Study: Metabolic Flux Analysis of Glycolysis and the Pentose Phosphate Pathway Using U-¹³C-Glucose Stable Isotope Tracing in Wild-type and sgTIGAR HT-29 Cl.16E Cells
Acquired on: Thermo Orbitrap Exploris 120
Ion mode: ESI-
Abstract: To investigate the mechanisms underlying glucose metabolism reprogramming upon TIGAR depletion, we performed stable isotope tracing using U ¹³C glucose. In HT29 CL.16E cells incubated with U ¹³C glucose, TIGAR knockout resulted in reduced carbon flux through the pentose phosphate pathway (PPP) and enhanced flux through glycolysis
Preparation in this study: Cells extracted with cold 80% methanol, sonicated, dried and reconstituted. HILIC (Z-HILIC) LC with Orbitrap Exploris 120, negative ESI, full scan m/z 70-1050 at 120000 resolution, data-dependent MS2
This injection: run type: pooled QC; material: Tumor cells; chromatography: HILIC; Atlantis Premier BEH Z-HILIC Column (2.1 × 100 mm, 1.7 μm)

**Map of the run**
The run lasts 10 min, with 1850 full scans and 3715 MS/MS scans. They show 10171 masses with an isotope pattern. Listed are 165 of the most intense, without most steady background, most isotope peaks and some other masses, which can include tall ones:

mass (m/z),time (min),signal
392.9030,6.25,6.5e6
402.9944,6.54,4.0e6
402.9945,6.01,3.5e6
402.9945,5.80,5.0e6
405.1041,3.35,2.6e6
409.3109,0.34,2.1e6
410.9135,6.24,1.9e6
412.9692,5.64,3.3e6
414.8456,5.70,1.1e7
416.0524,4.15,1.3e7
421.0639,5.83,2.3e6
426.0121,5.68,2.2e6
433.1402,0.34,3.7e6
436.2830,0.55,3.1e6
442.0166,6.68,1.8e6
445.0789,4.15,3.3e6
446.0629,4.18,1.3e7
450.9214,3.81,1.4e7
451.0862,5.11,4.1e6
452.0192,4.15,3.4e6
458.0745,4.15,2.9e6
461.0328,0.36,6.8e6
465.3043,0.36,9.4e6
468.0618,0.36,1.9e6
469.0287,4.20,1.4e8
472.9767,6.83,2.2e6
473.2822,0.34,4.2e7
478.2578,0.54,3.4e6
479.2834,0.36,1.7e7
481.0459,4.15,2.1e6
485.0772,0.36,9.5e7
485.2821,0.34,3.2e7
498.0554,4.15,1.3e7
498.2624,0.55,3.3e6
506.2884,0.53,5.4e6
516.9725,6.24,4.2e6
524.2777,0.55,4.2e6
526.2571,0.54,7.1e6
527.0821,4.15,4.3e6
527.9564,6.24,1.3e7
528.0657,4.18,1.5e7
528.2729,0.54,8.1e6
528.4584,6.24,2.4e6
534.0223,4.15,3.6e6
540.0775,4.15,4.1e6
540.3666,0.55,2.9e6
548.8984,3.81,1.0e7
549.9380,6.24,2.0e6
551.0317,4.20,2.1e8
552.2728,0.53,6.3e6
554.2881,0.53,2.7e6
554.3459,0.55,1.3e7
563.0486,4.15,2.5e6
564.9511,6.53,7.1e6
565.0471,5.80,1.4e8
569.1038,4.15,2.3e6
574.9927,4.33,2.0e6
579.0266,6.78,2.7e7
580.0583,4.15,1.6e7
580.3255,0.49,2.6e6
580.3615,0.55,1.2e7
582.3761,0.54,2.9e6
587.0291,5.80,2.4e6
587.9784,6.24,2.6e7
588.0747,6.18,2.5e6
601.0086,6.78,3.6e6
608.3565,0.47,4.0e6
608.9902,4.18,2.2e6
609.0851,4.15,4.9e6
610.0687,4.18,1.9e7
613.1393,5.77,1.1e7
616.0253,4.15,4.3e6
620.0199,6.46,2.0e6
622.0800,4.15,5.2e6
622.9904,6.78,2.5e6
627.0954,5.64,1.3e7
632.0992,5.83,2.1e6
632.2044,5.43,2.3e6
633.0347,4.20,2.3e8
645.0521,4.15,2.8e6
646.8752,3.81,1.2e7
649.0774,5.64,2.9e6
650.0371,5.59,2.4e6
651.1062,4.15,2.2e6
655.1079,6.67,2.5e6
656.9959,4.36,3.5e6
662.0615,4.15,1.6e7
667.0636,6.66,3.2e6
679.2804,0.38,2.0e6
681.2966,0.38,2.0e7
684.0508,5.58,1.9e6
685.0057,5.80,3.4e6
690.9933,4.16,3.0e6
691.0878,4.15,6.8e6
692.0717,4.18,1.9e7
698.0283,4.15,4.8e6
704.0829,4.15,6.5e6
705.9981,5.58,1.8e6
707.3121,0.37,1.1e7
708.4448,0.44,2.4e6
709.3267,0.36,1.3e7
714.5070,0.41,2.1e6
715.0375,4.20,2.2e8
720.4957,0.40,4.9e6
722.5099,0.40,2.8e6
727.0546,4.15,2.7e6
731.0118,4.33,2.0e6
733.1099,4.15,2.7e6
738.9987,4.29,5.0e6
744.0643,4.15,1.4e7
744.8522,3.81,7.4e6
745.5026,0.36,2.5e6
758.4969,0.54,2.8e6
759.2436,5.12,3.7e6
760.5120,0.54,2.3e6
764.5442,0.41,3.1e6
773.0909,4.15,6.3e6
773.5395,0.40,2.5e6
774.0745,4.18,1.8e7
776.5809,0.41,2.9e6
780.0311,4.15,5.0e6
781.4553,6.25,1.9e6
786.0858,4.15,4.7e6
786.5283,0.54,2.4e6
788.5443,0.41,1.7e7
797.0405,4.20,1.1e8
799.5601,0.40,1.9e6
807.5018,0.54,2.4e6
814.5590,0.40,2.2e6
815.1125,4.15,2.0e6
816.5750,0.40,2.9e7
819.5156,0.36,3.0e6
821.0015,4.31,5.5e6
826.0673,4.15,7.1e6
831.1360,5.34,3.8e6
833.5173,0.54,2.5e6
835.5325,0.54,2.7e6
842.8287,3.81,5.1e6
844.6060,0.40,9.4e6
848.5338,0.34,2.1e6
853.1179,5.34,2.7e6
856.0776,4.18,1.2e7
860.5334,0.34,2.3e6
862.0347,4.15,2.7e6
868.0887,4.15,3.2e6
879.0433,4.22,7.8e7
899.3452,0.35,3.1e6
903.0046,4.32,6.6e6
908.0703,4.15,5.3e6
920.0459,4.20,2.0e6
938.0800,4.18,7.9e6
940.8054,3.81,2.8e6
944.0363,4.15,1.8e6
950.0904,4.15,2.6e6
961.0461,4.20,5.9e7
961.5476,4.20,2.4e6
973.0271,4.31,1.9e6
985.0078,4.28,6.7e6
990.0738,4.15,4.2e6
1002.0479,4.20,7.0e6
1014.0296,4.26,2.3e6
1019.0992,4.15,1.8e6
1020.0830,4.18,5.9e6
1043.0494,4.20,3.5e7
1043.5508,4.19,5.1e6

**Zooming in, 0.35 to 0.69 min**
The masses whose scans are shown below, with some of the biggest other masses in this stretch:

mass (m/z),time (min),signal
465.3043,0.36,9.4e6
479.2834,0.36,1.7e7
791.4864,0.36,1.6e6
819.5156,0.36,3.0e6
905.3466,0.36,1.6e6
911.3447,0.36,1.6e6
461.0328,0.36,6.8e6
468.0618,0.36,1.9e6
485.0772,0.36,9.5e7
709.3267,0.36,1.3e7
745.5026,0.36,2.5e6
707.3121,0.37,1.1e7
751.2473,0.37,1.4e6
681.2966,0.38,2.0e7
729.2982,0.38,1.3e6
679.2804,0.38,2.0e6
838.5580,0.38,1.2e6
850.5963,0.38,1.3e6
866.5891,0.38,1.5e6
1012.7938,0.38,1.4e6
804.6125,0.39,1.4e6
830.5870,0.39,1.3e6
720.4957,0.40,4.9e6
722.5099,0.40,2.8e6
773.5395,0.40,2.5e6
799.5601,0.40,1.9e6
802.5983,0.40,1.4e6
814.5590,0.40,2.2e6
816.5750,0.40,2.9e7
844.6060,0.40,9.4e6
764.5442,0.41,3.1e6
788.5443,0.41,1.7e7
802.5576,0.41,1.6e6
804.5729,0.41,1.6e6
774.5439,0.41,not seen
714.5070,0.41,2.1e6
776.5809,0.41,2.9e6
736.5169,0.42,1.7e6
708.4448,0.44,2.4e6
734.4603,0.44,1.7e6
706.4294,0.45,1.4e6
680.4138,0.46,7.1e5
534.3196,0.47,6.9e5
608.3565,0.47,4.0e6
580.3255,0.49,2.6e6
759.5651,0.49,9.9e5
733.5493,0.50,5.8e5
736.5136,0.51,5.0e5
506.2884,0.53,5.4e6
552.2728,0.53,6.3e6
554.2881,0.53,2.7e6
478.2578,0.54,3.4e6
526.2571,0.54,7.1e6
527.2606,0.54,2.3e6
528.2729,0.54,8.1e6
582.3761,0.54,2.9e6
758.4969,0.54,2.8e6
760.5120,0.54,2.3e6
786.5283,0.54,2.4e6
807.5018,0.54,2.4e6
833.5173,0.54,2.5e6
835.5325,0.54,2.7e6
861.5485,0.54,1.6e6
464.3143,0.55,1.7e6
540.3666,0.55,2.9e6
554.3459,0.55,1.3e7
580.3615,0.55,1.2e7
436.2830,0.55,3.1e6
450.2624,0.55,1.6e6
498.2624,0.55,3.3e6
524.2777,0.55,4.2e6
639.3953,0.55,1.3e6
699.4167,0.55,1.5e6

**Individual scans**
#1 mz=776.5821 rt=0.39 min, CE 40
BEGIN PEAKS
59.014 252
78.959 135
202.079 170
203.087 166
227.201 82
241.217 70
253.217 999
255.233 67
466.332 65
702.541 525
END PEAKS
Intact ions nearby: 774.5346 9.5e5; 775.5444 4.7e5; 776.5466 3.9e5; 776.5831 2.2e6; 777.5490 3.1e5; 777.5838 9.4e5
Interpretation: Likely formula C40H80NO7P ([M+CH3COO]-, ion C42H83NO9P-). Class: Glycerophospholipids.
Fragment ions: 255.233: C16H31O2- | 253.217: C16H29O2- | 241.217: C15H29O2- | 227.201: C14H27O2- | 78.959: O3P- | 59.014: C2H3O2-

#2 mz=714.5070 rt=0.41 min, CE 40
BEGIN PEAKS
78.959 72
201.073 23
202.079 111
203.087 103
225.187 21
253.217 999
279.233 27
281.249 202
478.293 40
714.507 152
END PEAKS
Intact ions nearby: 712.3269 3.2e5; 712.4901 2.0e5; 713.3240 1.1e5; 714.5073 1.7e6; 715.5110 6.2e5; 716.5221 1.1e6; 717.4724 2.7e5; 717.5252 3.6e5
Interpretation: Lipid: PE 16:1_18:1 (C39H74NO8P, [M-H]-).
Fragment ions: 714.507: C39H73NO8P- (precursor) | 478.293: C23H45NO7P- | 281.249: C18H33O2- | 253.217: C16H29O2- | 78.959: O3P-

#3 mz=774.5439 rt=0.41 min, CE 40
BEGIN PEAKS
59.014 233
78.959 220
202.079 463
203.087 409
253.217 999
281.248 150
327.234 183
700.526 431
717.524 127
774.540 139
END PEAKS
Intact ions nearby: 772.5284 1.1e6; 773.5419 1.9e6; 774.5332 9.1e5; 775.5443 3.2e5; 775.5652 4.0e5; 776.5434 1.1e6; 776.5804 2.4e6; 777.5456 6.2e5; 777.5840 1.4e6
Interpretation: Probably PE O-40:7, C45H78NO7P, as [M-H]-.
Fragment ions: 774.540: C45H77NO7P- (precursor) | 717.524: C43H74O6P- loss of C2H3NO | 327.234: C22H31O2- | 281.248: C18H33O2- | 253.217: C16H29O2- | 78.959: O3P- | 59.014: C2H3O2-

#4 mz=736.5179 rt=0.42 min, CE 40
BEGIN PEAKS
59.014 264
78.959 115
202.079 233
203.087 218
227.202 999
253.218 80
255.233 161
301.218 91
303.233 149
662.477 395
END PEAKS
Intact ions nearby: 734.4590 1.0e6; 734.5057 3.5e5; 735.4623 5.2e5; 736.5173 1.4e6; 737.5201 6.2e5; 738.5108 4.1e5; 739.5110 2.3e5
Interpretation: Small ions: 59.014 C2H3O2-.

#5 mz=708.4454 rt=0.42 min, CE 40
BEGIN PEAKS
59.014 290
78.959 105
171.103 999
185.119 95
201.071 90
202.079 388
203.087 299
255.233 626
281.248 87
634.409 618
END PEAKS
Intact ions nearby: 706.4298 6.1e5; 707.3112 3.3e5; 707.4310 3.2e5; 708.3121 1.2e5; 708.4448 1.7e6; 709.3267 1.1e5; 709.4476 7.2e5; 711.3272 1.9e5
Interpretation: Ion formula C35H67NO11P-; adduct and structure open. Class: Glycerophospholipids.
Fragment ions: 634.409: C32H61NO9P- loss of C3H6O2 | 281.248: C18H33O2- | 255.233: C16H31O2- | 185.119: C10H17O3- | 171.103: C9H15O3- | 78.959: O3P- | 59.014: C2H3O2-

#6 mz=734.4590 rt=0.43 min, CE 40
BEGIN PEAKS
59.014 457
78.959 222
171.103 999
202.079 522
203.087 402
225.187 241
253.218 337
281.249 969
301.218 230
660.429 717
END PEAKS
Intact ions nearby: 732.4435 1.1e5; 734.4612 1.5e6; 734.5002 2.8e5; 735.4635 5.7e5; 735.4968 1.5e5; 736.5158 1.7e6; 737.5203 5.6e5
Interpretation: Small ions: 171.103 C9H15O3-, 59.014 C2H3O2-.

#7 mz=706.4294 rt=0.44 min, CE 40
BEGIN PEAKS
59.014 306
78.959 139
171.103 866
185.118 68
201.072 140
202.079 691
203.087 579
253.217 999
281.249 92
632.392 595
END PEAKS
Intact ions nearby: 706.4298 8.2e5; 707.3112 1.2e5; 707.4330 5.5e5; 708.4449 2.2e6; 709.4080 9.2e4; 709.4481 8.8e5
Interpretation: Small ions: 171.103 C9H15O3-, 59.014 C2H3O2-.

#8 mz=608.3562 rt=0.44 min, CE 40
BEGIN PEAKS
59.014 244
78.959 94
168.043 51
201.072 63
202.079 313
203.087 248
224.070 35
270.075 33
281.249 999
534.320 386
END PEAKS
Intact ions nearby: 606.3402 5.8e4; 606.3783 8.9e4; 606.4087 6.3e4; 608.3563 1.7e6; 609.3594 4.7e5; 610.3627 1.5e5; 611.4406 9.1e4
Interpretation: Ion formula probably C29H55NO10P-. Class: Glycerophospholipids.
Fragment ions: 534.320: C26H49NO8P- loss of C3H6O2 | 281.249: C18H33O2- | 168.043: C4H11NO4P- | 78.959: O3P- | 59.014: C2H3O2-
Possible structures for C27H53NO8P [M+CH3COO]- (probability): 12% CCCCCCCCC=CCCCCCCCC(=O)OCC(COP(=O)(O)OCC[N+](C)(C)C)OC=O | 88% other

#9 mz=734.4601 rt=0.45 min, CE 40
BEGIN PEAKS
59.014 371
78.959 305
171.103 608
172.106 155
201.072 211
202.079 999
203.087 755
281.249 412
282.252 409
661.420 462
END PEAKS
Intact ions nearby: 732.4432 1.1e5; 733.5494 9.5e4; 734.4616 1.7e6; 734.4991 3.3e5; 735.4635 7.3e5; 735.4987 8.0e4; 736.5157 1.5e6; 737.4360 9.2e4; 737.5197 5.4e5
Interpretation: Small ions: 171.103 C9H15O3-, 59.014 C2H3O2-.

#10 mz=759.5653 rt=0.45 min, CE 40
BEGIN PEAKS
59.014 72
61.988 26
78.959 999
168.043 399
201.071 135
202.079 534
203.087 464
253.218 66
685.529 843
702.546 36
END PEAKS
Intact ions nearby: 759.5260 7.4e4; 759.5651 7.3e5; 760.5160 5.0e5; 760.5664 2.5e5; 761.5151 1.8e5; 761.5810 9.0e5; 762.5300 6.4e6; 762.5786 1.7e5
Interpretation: Ion formula C41H80N2O8P-; adduct and structure open. Class: Sphingolipids.
Fragment ions: 685.529: C38H74N2O6P- loss of C3H6O2 | 253.218: C16H29O2- | 168.043: C4H11NO4P- | 78.959: O3P- | 59.014: C2H3O2-

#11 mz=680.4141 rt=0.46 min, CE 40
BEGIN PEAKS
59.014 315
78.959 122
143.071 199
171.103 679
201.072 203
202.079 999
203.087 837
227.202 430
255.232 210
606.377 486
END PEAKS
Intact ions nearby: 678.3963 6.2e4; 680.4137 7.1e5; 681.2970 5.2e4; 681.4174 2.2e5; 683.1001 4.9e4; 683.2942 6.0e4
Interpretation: Small ions: 171.103 C9H15O3-, 143.071 C7H11O3-, 59.014 C2H3O2-.

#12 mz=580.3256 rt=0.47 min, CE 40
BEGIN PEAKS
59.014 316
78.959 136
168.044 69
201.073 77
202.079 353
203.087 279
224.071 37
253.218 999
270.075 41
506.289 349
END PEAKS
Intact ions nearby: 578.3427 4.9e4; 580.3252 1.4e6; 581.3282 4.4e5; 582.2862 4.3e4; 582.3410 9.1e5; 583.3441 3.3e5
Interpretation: Ion formula C27H51NO10P-; adduct and structure open. Class: Glycerophospholipids.
Fragment ions: 506.289: C24H45NO8P- loss of C3H6O2 | 270.075: C8H17NO7P- | 253.218: C16H29O2- | 168.044: C4H11NO4P- | 78.959: O3P- | 59.014: C2H3O2-

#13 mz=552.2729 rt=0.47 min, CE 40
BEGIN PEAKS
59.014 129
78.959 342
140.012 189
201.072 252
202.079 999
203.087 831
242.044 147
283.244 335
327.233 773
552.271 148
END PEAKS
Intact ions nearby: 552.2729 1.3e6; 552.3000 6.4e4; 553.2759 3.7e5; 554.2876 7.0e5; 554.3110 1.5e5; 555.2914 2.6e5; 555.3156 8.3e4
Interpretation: Ranked ion formulas (unconfirmed): C28H43NO8P-, score 0.86. If right, neutral C28H44NO8P, [M-H]-. Under C28H43NO8P-: fragments: 327.233 C22H31O2-, 283.244 C21H31-, 242.044 C6H13NO7P-, 140.012 C2H7NO4P-, 78.959 O3P-, 59.014 C2H3O2-.

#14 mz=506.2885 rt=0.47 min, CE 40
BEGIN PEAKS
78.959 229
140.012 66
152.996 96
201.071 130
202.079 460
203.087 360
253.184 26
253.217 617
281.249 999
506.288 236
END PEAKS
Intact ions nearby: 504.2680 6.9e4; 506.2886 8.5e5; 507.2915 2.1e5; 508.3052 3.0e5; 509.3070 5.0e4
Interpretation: Ion formula probably C24H45NO8P-. Class: Glycerophospholipids. May be an in-source fragment.
Fragment ions: 506.288: C24H45NO8P- (precursor) | 281.249: C18H33O2- | 253.217: C16H29O2- | 152.996: C3H6O5P- | 140.012: C2H7NO4P- | 78.959: O3P-

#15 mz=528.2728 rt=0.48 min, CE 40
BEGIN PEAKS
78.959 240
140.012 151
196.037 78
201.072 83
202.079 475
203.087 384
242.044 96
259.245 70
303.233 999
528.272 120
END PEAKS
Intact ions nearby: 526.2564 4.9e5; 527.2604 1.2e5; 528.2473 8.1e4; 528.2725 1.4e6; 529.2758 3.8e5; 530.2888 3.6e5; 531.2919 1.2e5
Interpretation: Likely formula C26H44NO8P ([M-H]-, ion C26H43NO8P-). Class: Glycerophospholipids.
Fragment ions: 528.272: C26H43NO8P- (precursor) | 303.233: C20H31O2- | 242.044: C6H13NO7P- | 196.037: C5H11NO5P- | 140.012: C2H7NO4P- | 78.959: O3P-
Possible structures for C26H44NO8P [M-H]- (probability): 12% CCCCCC=CCC=CCC=CCC=CCCCC(=O)OC(COC=O)COP(=O)(O)OCCN (in silico) | 6% CCCCCC=CCC=CCC=CCC=CCCCC(=O)OCC(COP(=O)(O)OCCN)OC=O (in silico) | 82% other

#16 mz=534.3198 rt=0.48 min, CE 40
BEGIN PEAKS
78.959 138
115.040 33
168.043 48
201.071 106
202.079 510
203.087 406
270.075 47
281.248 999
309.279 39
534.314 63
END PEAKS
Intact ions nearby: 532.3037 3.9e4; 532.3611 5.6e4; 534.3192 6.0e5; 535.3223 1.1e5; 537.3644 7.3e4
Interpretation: Appears at about the same time as scan 8, which has this ion among its fragments, so it may be a piece broken off in the ion source. Without that clue: Ion formula probably C26H49NO8P-. Class: Glycerophospholipids.
Fragment ions: 281.248: C18H33O2- | 270.075: C8H17NO7P- | 168.043: C4H11NO4P- | 78.959: O3P-

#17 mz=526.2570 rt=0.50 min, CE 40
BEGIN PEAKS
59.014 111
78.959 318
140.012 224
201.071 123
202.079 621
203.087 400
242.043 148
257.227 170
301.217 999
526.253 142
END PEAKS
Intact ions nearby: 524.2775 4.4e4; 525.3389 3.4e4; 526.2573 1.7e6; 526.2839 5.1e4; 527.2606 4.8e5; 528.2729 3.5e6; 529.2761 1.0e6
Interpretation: Likely formula C26H42NO8P ([M-H]-, ion C26H41NO8P-). Class: Glycerophospholipids.
Fragment ions: 526.253: C26H41NO8P- (precursor) | 301.217: C20H29O2- | 257.227: C19H29- | 242.043: C6H13NO7P- | 140.012: C2H7NO4P- | 78.959: O3P- | 59.014: C2H3O2-
Possible structures for C26H42NO8P [M-H]- (probability): 9% CCC=CCC=CCC=CCC=CCC=CCCCC(=O)OC(COC=O)COP(=O)(O)OCCN (in silico) | 7% CCC=CCC=CCC=CCC=CCC=CCCCC(=O)OCC(COP(=O)(O)OCCN)OC=O (in silico) | 84% other

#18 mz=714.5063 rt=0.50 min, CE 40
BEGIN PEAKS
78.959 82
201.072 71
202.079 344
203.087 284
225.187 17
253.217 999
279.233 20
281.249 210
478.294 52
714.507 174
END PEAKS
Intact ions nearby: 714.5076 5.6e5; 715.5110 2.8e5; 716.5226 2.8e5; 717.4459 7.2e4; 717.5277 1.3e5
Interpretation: Lipid: PE 16:1_18:1 (C39H74NO8P, [M-H]-).
Fragment ions: 714.507: C39H73NO8P- (precursor) | 478.294: C23H45NO7P- | 281.249: C18H33O2- | 253.217: C16H29O2- | 78.959: O3P-

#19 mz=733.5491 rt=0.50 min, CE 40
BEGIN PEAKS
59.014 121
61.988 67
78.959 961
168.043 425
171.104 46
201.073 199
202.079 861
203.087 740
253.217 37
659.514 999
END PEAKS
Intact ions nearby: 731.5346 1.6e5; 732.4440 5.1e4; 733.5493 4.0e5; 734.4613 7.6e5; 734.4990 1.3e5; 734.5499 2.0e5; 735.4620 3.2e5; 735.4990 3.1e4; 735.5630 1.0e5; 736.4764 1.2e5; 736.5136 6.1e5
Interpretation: Ion formula C39H78N2O8P-; adduct and structure open.
Fragment ions: 659.514: C36H72N2O6P- loss of C3H6O2 | 171.104: C9H15O3- | 168.043: C4H11NO4P- | 78.959: O3P- | 59.014: C2H3O2-

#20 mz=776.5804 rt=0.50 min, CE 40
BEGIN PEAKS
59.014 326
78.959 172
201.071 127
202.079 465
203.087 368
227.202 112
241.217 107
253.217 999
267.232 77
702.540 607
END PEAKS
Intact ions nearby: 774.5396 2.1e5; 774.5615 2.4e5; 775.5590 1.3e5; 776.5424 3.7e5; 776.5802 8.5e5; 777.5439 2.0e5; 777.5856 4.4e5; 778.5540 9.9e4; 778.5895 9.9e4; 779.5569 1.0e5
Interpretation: Likely formula C40H80NO7P ([M+CH3COO]-, ion C42H83NO9P-). Class: Glycerophospholipids.
Fragment ions: 267.232: C17H31O2- | 253.217: C16H29O2- | 241.217: C15H29O2- | 227.202: C14H27O2- | 78.959: O3P- | 59.014: C2H3O2-

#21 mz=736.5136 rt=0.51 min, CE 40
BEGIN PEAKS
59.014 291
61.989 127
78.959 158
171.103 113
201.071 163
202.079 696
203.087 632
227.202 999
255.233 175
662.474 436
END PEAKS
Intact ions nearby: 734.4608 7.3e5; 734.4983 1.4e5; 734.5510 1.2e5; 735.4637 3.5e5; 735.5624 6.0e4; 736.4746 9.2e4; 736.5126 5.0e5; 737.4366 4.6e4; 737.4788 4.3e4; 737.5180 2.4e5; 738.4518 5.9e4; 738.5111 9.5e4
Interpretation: Fragments are those of a phosphatidylcholine. Mass fits PC 14:0_14:0, C36H72NO8P, as [M+CH3COO]-.
Fragment ions: 255.233: C16H31O2- | 227.202: C14H27O2- | 171.103: C9H15O3- | 78.959: O3P- | 59.014: C2H3O2-

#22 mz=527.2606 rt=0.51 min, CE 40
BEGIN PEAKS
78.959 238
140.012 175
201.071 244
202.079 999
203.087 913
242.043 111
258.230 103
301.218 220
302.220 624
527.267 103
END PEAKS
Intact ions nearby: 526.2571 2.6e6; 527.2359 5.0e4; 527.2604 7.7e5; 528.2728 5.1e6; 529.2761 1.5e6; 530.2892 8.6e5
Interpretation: Likely formula C26H42NO8P ([M-H]-, ion C26H41NO8P-). Class: Glycerophospholipids. The selected precursor is its M+1 isotope peak.

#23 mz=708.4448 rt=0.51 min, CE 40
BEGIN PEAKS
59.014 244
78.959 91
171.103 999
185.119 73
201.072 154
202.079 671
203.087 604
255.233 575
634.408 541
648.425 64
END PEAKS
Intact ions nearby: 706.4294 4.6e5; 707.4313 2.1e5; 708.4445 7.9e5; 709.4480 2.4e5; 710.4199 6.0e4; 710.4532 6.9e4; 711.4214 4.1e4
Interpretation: Probably PC 25:1;O, C33H64NO9P, as [M+CH3COO]-. This scan alone may not settle the call.
Fragment ions: 648.425: C33H63NO9P- loss of C2H4O2 | 634.408: C32H61NO9P- loss of C3H6O2 | 255.233: C16H31O2- | 185.119: C10H17O3- | 171.103: C9H15O3- | 78.959: O3P- | 59.014: C2H3O2-

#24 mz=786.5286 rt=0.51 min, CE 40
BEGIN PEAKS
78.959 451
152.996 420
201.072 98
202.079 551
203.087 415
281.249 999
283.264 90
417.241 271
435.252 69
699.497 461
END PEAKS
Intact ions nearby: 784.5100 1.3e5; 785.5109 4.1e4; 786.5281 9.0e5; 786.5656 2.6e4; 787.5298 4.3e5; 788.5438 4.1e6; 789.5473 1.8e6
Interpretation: PS 18:1_18:1, C42H78NO10P, [M-H]-; phosphatidylserine by its class-specific fragments.
Fragment ions: 699.497: C39H72O8P- loss of C3H5NO2 | 435.252: C21H40O7P- | 417.241: C21H38O6P- | 283.264: C18H35O2- | 281.249: C18H33O2- | 152.996: C3H6O5P- | 78.959: O3P-

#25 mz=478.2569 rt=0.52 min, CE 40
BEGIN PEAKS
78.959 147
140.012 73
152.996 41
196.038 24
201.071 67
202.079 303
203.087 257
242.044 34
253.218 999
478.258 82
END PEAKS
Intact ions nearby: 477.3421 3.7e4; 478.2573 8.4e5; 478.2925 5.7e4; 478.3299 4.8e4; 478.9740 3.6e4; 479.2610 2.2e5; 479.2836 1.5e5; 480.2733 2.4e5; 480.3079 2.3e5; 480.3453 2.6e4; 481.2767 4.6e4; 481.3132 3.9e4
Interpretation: Likely formula C22H42NO8P ([M-H]-, ion C22H41NO8P-). Class: Glycerophospholipids.
Fragment ions: 478.258: C22H41NO8P- (precursor) | 253.218: C16H29O2- | 152.996: C3H6O5P- | 140.012: C2H7NO4P- | 78.959: O3P-
Possible structures for C22H42NO8P [M-H]- (probability): 9% CCCCCCC=CCCCCCCCC(=O)OCC(COP(=O)(O)OCCN)OC=O (in silico) | 6% CCCCCCC=CCCCCCCCC(=O)OC(COC=O)COP(=O)(O)OCCN (in silico) | 85% other

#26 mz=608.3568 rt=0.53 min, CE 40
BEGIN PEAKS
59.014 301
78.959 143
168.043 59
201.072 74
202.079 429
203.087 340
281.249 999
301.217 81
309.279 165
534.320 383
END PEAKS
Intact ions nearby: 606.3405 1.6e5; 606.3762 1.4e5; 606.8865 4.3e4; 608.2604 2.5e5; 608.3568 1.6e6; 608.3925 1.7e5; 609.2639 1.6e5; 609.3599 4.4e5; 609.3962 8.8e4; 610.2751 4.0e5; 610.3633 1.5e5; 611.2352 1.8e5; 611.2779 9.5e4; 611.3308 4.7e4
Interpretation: Ion formula probably C29H55NO10P-. Class: Glycerophospholipids.
Fragment ions: 534.320: C26H49NO8P- loss of C3H6O2 | 309.279: C20H37O2- | 301.217: C20H29O2- | 281.249: C18H33O2- | 168.043: C4H11NO4P- | 78.959: O3P- | 59.014: C2H3O2-

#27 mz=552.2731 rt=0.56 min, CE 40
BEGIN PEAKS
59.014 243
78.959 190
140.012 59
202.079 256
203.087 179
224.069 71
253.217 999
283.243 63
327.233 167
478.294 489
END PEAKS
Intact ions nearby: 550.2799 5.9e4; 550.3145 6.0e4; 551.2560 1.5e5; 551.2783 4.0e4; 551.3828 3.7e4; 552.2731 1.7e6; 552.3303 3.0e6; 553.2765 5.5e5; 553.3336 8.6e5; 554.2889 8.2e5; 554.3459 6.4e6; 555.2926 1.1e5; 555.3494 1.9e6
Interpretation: Ranked ion formulas (unconfirmed): C28H43NO8P-, score 0.92. If right, neutral C28H44NO8P, [M-H]-. Under C28H43NO8P-: assigned product ions: 327.233 C22H31O2-, 283.243 C21H31-, 253.217 C16H29O2-, 224.069 C7H15NO5P-, 140.012 C2H7NO4P-, 78.959 O3P-, 59.014 C2H3O2-. The spectrum may be mixed.

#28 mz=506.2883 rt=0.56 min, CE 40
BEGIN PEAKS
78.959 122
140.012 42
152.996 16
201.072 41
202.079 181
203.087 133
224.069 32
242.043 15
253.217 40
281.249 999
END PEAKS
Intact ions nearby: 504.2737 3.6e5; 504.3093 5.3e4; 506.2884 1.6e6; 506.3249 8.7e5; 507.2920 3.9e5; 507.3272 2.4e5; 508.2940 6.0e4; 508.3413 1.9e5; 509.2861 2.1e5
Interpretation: Likely formula C24H46NO8P ([M-H]-, ion C24H45NO8P-). Class: Glycerophospholipids.
Fragment ions: 281.249: C18H33O2- | 140.012: C2H7NO4P- | 78.959: O3P-
Possible structures for C24H46NO8P [M-H]- (probability): 9% CCCCCCCCC=CCCCCCCCC(=O)OCC(COP(=O)(O)OCCN)OC=O (in silico) | 8% CCCCCCCCC=CCCCCCCCC(=O)OC(COC=O)COP(=O)(O)OCCN (in silico) | 83% other

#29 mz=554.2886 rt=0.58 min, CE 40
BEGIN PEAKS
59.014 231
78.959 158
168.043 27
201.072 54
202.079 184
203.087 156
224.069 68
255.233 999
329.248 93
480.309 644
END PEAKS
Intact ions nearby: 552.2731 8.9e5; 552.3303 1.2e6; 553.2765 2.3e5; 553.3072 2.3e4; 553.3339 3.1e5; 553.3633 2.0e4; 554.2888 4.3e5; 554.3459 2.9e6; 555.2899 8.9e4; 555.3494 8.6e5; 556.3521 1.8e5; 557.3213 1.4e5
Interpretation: Ranked ion formulas (unconfirmed): C28H45NO8P-, score 0.91. If right, neutral C28H46NO8P, [M-H]-. Under C28H45NO8P-: fragments: 329.248 C22H33O2-, 255.233 C16H31O2-, 224.069 C7H15NO5P-, 78.959 O3P-, 59.014 C2H3O2-. The spectrum may be mixed.

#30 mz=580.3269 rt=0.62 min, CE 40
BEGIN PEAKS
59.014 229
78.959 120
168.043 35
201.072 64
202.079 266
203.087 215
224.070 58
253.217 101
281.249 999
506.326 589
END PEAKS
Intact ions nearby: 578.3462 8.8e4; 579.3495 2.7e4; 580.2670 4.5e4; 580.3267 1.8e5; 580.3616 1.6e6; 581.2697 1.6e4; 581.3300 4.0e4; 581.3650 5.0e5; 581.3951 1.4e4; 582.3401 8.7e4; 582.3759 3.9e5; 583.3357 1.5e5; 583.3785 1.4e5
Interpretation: Ion formula C27H51NO10P-; adduct and structure open. Class: Glycerophospholipids. This scan alone may not settle the call. The spectrum may be mixed.
Fragment ions: 506.326: C25H49NO7P- loss of C2H2O3 | 281.249: C18H33O2- | 253.217: C16H29O2- | 224.070: C7H15NO5P- | 78.959: O3P- | 59.014: C2H3O2-

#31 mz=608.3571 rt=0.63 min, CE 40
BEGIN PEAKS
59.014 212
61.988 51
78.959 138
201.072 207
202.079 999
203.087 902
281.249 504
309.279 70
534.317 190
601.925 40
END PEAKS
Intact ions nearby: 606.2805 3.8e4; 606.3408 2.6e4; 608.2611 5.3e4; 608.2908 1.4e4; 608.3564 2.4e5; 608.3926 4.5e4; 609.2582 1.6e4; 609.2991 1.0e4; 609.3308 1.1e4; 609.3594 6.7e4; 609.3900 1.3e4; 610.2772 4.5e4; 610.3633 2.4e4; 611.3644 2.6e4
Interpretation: Ion formula probably C29H55NO10P-. Class: Glycerophospholipids.
Fragment ions: 309.279: C20H37O2- | 281.249: C18H33O2- | 78.959: O3P- | 59.014: C2H3O2-
Possible structures for C27H53NO8P [M+CH3COO]- (probability): 12% CCCCCCCCC=CCCCCCCCC(=O)OCC(COP(=O)(O)OCC[N+](C)(C)C)OC=O | 88% other

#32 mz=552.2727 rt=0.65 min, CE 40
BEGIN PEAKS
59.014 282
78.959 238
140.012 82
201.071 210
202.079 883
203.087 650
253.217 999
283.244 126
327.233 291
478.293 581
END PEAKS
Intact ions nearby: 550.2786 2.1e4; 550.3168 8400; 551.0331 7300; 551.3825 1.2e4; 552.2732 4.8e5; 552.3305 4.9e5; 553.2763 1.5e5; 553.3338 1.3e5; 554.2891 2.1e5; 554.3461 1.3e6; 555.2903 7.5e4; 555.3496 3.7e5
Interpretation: Ranked ion formulas (unconfirmed): C28H43NO8P-, score 0.85. If right, neutral C28H44NO8P, [M-H]-. Under C28H43NO8P-: assigned product ions: 327.233 C22H31O2-, 283.244 C21H31-, 253.217 C16H29O2-, 140.012 C2H7NO4P-, 78.959 O3P-, 59.014 C2H3O2-. The spectrum may be mixed.

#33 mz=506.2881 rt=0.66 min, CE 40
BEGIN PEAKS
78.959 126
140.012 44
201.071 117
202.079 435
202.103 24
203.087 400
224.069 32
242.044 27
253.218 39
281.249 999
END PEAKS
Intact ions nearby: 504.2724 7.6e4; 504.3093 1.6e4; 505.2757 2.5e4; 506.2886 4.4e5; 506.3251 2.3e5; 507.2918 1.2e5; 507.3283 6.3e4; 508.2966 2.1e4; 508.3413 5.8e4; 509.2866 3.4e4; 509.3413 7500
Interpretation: Likely formula C24H46NO8P ([M-H]-, ion C24H45NO8P-). Class: Glycerophospholipids.
Fragment ions: 281.249: C18H33O2- | 140.012: C2H7NO4P- | 78.959: O3P-
Possible structures for C24H46NO8P [M-H]- (probability): 9% CCCCCCCCC=CCCCCCCCC(=O)OCC(COP(=O)(O)OCCN)OC=O (in silico) | 8% CCCCCCCCC=CCCCCCCCC(=O)OC(COC=O)COP(=O)(O)OCCN (in silico) | 83% other

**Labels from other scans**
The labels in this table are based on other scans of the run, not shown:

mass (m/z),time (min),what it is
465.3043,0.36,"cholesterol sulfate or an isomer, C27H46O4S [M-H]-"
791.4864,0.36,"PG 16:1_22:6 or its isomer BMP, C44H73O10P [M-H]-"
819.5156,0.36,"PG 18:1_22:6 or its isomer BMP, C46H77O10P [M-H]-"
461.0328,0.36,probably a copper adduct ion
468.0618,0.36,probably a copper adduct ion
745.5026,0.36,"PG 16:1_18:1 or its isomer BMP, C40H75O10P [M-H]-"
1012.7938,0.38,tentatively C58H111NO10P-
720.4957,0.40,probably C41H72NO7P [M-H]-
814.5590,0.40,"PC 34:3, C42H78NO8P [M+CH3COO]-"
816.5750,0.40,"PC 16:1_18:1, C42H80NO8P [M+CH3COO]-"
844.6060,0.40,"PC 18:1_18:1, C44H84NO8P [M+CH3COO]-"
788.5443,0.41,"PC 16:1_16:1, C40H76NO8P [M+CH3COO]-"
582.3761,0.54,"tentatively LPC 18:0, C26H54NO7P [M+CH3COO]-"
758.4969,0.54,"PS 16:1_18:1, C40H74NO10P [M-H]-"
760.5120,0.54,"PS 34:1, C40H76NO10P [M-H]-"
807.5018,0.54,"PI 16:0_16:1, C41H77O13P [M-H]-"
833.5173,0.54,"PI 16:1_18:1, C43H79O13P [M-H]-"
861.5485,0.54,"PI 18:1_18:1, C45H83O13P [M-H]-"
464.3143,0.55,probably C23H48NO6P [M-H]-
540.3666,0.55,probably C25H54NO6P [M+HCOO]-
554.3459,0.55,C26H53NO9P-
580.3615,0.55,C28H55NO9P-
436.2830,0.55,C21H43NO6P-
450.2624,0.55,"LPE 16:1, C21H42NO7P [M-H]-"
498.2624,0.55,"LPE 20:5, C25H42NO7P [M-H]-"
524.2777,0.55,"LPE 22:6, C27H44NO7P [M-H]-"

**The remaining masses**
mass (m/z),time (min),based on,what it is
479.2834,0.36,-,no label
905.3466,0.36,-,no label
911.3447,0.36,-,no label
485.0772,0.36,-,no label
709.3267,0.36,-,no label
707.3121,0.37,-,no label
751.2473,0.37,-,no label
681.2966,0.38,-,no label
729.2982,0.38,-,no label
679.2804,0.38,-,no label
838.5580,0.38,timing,probably [M-H+CH3COONa]- of the molecule that gives 816.5750 (PC 16:1_18:1)
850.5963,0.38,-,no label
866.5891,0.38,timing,probably [M-H+CH3COONa]- of the molecule that gives 844.6060 (PC 18:1_18:1)
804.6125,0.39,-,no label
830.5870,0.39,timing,probably [M+HCOO]- of the molecule that gives 844.6060 (PC 18:1_18:1)
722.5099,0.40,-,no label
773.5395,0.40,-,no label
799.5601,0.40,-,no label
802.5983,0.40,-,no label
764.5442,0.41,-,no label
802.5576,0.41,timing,probably [M+HCOO]- of the molecule that gives 816.5750 (PC 16:1_18:1)
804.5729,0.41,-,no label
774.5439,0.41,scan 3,"likely PE O-40:7, C45H78NO7P [M-H]- (not in the survey scan, so doubtful)"
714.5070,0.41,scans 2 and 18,"PE 16:1_18:1, C39H74NO8P [M-H]-"
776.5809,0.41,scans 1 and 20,probably C40H80NO7P [M+CH3COO]-
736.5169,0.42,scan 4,no label
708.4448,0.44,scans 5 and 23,"likely PC 25:1;O, C33H64NO9P [M+CH3COO]-"
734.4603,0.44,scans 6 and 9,no label
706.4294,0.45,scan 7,no label
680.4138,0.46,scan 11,no label
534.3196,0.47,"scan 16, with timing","C26H49NO8P-, probably an in-source fragment of the molecule that gives 608.3565 (tentatively C29H55NO10P-)"
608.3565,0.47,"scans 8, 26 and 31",tentatively C29H55NO10P-
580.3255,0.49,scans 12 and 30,C27H51NO10P-
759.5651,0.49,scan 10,C41H80N2O8P-
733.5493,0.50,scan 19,C39H78N2O8P-
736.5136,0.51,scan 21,"PC 14:0_14:0, C36H72NO8P [M+CH3COO]-"
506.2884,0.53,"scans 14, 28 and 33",probably C24H46NO8P [M-H]-
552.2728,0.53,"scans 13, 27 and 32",no label
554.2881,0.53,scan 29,no label
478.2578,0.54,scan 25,probably C22H42NO8P [M-H]-
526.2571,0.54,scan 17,probably C26H42NO8P [M-H]-
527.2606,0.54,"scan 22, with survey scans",probably an isotope peak of 526.2571
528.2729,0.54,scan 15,probably C26H44NO8P [M-H]-
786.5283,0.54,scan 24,"PS 18:1_18:1, C42H78NO10P [M-H]-"
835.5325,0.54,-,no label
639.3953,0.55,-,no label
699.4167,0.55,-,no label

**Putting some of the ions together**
- At 0.40 min, 3 masses probably come from one molecule, PC 16:1_18:1 (C42H80NO8P): 816.5750 [M+CH3COO]-, 802.5576 [M+HCOO]- and 838.5580 [M-H+CH3COONa]-.
- At 0.40 min, 3 masses probably come from one molecule, PC 18:1_18:1 (C44H84NO8P): 844.6060 [M+CH3COO]-, 830.5870 [M+HCOO]- and 866.5891 [M-H+CH3COONa]-.